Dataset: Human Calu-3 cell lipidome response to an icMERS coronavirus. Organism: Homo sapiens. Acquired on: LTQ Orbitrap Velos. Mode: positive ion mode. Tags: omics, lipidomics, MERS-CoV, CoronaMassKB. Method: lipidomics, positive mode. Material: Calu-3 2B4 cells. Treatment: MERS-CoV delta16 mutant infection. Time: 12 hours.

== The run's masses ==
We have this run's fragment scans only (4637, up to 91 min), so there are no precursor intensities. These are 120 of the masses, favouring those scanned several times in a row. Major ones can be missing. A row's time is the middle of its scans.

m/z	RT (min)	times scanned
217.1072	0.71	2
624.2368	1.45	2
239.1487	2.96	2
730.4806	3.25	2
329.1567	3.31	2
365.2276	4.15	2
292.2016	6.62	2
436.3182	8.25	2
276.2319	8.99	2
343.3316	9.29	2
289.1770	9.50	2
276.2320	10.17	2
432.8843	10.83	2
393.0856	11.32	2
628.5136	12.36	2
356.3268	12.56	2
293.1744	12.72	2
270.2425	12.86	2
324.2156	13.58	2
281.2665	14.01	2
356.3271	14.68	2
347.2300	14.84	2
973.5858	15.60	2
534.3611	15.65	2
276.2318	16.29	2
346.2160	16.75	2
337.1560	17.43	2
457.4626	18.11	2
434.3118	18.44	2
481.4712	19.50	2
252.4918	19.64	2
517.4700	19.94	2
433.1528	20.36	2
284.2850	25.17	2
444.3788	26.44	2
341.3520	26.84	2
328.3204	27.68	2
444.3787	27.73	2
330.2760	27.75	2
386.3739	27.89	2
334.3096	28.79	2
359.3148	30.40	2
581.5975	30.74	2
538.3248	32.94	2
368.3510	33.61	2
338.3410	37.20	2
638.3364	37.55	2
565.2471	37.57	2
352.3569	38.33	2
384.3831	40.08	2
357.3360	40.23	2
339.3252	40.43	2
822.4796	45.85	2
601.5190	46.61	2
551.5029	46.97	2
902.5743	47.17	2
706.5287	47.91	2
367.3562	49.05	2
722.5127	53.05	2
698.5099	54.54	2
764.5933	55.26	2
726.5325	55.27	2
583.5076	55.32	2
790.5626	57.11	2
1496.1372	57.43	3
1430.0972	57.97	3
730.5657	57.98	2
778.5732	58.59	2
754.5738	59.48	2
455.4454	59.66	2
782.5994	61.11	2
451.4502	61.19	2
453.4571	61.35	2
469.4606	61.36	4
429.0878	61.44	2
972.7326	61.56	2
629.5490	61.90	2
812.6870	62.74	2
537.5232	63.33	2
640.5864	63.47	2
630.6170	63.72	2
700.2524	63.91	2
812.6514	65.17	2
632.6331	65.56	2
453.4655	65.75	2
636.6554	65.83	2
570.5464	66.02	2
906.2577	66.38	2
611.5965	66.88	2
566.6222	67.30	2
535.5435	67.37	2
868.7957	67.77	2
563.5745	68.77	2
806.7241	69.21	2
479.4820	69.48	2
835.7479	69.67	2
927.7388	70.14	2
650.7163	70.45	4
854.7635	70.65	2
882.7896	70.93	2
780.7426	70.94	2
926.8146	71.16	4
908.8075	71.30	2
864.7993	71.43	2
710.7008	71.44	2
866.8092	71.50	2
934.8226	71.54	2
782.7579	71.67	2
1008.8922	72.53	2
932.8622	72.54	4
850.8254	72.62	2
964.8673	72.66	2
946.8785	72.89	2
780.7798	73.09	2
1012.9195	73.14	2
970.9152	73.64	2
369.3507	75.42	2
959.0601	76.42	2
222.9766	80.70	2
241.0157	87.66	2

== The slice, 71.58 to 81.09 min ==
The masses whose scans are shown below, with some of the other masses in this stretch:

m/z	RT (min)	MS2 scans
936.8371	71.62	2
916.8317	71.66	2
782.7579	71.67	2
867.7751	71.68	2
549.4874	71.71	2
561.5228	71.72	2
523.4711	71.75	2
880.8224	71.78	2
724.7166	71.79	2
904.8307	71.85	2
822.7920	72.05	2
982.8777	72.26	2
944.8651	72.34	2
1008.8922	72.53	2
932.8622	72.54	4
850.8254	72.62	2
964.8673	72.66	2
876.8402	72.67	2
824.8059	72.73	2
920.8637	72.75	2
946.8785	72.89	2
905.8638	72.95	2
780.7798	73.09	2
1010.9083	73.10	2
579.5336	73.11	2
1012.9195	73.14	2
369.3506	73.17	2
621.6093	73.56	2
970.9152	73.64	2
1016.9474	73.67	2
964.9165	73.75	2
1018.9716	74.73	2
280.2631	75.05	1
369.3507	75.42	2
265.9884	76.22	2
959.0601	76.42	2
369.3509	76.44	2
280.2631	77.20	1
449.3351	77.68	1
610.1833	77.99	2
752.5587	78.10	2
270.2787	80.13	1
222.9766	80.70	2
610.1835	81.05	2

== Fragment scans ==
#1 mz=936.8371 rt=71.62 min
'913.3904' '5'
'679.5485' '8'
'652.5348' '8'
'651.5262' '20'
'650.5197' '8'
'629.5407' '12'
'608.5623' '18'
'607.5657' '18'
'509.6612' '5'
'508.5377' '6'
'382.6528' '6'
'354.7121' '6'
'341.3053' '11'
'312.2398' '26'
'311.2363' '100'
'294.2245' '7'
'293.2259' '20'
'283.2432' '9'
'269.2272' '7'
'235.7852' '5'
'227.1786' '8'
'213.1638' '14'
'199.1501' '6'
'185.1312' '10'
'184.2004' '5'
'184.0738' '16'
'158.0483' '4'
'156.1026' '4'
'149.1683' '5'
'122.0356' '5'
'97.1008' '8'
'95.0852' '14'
Ion formula probably C61H110NO5+.
Fragment ions:
  m/z 95.0852 C7H11+
  m/z 97.1008 C7H13+
  m/z 156.1026 C8H14NO2+
  m/z 213.1638 C16H21+
  m/z 227.1786 C17H23+
  m/z 269.2272 C20H29+
  m/z 293.2259 C22H29+
  m/z 311.2363 C22H31O+
  m/z 341.3053 C21H41O3+
  m/z 607.5657 C39H75O4+
  m/z 608.5623 C38H74NO4+

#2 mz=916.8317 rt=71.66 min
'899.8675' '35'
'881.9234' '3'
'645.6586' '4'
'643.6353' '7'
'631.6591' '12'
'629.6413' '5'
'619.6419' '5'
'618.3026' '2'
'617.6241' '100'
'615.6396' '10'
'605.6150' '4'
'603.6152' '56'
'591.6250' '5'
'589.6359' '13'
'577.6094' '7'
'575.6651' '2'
Ion formula probably C58H110NO6+. This scan alone may not settle the call.

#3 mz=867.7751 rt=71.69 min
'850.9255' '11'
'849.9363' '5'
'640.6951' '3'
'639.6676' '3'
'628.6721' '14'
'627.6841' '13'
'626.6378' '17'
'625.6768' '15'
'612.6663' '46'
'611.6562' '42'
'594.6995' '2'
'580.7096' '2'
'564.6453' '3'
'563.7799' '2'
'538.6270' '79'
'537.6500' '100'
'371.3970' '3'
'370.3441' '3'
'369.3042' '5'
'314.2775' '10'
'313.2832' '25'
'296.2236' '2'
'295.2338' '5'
Ion formula probably C57H103O5+. This scan alone may not settle the call.

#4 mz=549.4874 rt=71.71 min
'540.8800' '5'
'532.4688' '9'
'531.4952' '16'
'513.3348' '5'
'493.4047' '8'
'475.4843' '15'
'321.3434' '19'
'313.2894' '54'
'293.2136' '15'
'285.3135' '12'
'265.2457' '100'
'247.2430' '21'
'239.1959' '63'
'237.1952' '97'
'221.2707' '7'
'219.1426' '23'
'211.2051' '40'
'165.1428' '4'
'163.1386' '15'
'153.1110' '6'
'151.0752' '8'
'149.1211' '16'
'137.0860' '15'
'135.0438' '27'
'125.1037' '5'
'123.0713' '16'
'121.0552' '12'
Composition C35H65O4+; not identified further. This scan alone may not settle the call.

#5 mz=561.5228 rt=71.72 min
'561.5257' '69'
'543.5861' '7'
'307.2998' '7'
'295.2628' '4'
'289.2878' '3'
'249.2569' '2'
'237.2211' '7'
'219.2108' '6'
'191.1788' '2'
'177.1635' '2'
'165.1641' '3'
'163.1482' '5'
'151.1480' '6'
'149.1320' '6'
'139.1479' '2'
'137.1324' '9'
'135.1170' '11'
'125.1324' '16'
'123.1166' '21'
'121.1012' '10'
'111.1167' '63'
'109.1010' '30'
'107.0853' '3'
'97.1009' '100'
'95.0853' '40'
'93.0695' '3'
Tentative formulas, best first: C37H69O3+ 0.87. Under C37H69O3+: assigned ions: 307.2998 C21H39O+, 295.2628 C19H35O2+, 237.2211 C16H29O+, 219.2108 C16H27+, 163.1482 C12H19+, 151.1480 C11H19+, 149.1320 C11H17+, 137.1324 C10H17+, 135.1170 C10H15+, 125.1324 C9H17+, 123.1166 C9H15+, 121.1012 C9H13+, 111.1167 C8H15+, 109.1010 C8H13+, 97.1009 C7H13+, 95.0853 C7H11+.

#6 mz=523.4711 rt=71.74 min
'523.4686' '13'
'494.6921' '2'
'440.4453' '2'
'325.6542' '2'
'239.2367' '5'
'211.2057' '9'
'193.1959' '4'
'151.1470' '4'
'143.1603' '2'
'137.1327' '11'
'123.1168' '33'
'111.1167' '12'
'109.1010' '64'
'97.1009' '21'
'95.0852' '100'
Ion formula probably C33H63O4+.
Fragment ions:
  m/z 95.0852 C7H11+
  m/z 97.1009 C7H13+
  m/z 109.1010 C8H13+
  m/z 111.1167 C8H15+
  m/z 123.1168 C9H15+
  m/z 137.1327 C10H17+
  m/z 211.2057 C14H27O+
  m/z 239.2367 C16H31O+
  m/z 523.4686 C33H63O4+ precursor

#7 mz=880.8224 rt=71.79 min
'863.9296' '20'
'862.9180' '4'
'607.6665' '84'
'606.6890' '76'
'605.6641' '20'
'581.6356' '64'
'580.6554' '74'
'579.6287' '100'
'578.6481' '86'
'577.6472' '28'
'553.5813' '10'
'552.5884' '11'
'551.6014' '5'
Composition C55H108NO6+; not identified further. The selected precursor is its M+2 isotope peak.

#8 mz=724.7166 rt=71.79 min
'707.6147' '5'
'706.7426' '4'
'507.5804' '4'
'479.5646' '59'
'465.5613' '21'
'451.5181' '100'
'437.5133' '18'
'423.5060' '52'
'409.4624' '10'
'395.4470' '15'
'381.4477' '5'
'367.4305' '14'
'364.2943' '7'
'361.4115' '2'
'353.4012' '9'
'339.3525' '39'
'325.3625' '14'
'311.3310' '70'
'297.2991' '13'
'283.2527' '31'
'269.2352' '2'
Ion formula probably C46H94NO4+. This scan alone may not settle the call.

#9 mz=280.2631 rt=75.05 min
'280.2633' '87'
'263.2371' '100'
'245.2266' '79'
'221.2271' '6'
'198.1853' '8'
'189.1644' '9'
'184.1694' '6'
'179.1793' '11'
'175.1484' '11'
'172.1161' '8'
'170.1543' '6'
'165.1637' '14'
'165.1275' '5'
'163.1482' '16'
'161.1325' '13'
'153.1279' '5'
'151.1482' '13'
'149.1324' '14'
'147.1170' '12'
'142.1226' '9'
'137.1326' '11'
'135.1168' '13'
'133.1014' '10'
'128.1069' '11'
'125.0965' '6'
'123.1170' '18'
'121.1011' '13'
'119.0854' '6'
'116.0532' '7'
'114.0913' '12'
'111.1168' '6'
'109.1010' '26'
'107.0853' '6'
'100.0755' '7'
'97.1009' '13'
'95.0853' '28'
Likely formula C18H33NO ([M+H]+, ion C18H34NO+). Class: Fatty Acyls.
Fragment ions:
  m/z 95.0853 C7H11+
  m/z 97.1009 C7H13+
  m/z 100.0755 C5H10NO+
  m/z 107.0853 C8H11+
  m/z 109.1010 C8H13+
  m/z 111.1168 C8H15+
  m/z 114.0913 C6H12NO+
  m/z 119.0854 C9H11+
  m/z 121.1011 C9H13+
  m/z 123.1170 C9H15+
  m/z 125.0965 C8H13O+
  m/z 128.1069 C7H14NO+
  m/z 133.1014 C10H13+
  m/z 135.1168 C10H15+
  m/z 137.1326 C10H17+
  m/z 142.1226 C8H16NO+
  m/z 147.1170 C11H15+
  m/z 149.1324 C11H17+
  m/z 151.1482 C11H19+
  m/z 153.1279 C10H17O+
  m/z 163.1482 C12H19+
  m/z 165.1275 C11H17O+
  m/z 165.1637 C12H21+
  m/z 170.1543 C10H20NO+
  m/z 179.1793 C13H23+
  m/z 184.1694 C11H22NO+
  m/z 198.1853 C12H24NO+
  m/z 221.2271 C16H29+
  m/z 245.2266 C18H29+
  m/z 263.2371 C18H31O+
  m/z 280.2633 C18H34NO+ precursor

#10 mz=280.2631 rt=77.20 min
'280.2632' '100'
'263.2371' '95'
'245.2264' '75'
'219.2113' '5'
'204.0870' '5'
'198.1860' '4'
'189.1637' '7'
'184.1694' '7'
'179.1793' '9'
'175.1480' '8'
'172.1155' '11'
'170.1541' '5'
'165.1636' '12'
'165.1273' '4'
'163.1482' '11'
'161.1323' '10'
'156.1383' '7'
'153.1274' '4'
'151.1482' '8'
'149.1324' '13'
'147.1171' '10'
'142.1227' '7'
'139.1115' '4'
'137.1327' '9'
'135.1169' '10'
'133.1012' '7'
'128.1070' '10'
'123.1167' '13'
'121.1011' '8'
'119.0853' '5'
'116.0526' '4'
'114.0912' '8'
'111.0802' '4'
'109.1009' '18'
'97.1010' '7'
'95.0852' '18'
Probably FA 18:2 amide, C18H33NO, as [M+H]+.
Fragment ions:
  m/z 95.0852 C7H11+
  m/z 97.1010 C7H13+
  m/z 109.1009 C8H13+
  m/z 111.0802 C7H11O+
  m/z 114.0912 C6H12NO+
  m/z 119.0853 C9H11+
  m/z 121.1011 C9H13+
  m/z 123.1167 C9H15+
  m/z 128.1070 C7H14NO+
  m/z 133.1012 C10H13+
  m/z 135.1169 C10H15+
  m/z 137.1327 C10H17+
  m/z 142.1227 C8H16NO+
  m/z 147.1171 C11H15+
  m/z 149.1324 C11H17+
  m/z 151.1482 C11H19+
  m/z 153.1274 C10H17O+
  m/z 156.1383 C9H18NO+
  m/z 163.1482 C12H19+
  m/z 165.1273 C11H17O+
  m/z 165.1636 C12H21+
  m/z 170.1541 C10H20NO+
  m/z 179.1793 C13H23+
  m/z 184.1694 C11H22NO+
  m/z 198.1860 C12H24NO+
  m/z 219.2113 C16H27+
  m/z 245.2264 C18H29+
  m/z 263.2371 C18H31O+
  m/z 280.2632 C18H34NO+ precursor

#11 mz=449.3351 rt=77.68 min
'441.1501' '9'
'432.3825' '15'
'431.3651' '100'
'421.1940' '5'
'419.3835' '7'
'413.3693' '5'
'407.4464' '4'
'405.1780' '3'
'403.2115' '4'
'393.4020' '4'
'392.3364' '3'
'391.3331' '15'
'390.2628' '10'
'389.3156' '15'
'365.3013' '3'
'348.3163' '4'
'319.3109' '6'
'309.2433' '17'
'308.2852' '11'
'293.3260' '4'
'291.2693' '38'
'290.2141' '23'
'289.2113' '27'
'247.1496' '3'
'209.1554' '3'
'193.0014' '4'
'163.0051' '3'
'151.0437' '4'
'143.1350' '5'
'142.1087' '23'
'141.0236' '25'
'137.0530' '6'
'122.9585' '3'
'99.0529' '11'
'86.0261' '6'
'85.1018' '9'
Precursor loses C3H9N to 390.2628, C2H4O2 to 389.3156. Fragments with one fitting formula: 142.1087 C5H12N5+.

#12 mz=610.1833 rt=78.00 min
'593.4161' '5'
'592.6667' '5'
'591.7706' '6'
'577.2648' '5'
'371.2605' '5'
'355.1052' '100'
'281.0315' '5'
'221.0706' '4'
Likely siloxane background ion. This scan alone may not settle the call.

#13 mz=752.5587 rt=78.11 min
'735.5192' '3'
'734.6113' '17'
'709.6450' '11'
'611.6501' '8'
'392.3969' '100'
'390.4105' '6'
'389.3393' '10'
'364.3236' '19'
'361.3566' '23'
Ion formula probably C43H79NO7P+. This scan alone may not settle the call. Much of the strong signal is not assigned to this ion.

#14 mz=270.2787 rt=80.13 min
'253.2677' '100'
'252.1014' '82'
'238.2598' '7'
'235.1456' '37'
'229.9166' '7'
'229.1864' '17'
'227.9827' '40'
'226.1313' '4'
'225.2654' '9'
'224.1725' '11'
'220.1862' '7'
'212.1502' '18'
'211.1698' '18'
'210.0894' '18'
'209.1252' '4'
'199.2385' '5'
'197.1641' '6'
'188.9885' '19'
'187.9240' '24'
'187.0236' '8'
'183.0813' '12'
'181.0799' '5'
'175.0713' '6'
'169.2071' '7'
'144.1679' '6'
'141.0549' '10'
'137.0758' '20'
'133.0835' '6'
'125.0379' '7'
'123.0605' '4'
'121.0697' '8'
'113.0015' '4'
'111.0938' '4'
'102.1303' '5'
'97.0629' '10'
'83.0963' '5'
Ion formula probably C17H36NO+.

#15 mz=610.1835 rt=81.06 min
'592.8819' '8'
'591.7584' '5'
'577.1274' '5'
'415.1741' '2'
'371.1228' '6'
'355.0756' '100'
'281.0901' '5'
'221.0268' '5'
Likely siloxane background ion. This scan alone may not settle the call.

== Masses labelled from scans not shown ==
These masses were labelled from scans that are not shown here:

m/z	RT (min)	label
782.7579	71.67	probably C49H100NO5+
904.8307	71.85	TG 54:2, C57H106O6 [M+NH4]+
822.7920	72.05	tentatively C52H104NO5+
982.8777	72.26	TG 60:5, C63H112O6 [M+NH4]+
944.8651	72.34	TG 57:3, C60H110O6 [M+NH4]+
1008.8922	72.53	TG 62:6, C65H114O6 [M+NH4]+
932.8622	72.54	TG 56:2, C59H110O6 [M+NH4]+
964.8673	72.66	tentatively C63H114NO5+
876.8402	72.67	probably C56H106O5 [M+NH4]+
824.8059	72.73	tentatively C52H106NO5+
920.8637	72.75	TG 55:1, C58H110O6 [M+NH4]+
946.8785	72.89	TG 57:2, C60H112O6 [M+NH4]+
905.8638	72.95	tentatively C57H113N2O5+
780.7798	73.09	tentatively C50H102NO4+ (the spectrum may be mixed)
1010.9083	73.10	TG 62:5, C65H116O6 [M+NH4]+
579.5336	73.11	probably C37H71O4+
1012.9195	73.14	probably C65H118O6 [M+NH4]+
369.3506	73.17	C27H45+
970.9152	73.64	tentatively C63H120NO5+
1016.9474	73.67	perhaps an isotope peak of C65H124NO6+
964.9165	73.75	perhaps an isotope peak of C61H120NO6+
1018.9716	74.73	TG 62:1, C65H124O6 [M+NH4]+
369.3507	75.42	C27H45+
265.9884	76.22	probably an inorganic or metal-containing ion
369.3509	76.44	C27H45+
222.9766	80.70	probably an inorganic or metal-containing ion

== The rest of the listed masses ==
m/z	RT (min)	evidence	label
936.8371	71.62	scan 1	tentatively C61H110NO5+
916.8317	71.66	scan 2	tentatively C58H110NO6+
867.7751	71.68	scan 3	tentatively C57H103O5+
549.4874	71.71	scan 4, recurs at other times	probably C35H65O4+ (perhaps background, or a peak's tail)
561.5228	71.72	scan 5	unlabelled
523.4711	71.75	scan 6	tentatively C33H63O4+
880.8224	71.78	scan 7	perhaps an isotope peak of C55H108NO6+
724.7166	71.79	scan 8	tentatively C46H94NO4+
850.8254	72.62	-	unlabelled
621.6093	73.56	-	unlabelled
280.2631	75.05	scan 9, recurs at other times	probably C18H33NO [M+H]+ (perhaps background, or a peak's tail)
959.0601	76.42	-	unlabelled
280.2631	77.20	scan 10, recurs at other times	likely FA 18:2 amide, C18H33NO [M+H]+ (perhaps background, or a peak's tail)
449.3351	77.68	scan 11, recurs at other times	unlabelled (perhaps background, or a peak's tail)
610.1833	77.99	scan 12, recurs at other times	probably a siloxane background ion (perhaps background, or a peak's tail)
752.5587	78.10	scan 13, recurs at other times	tentatively C43H79NO7P+ (the spectrum may be mixed) (perhaps background, or a peak's tail)
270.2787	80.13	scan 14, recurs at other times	tentatively C17H36NO+ (perhaps background, or a peak's tail)
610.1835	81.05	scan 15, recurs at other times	probably a siloxane background ion (perhaps background, or a peak's tail)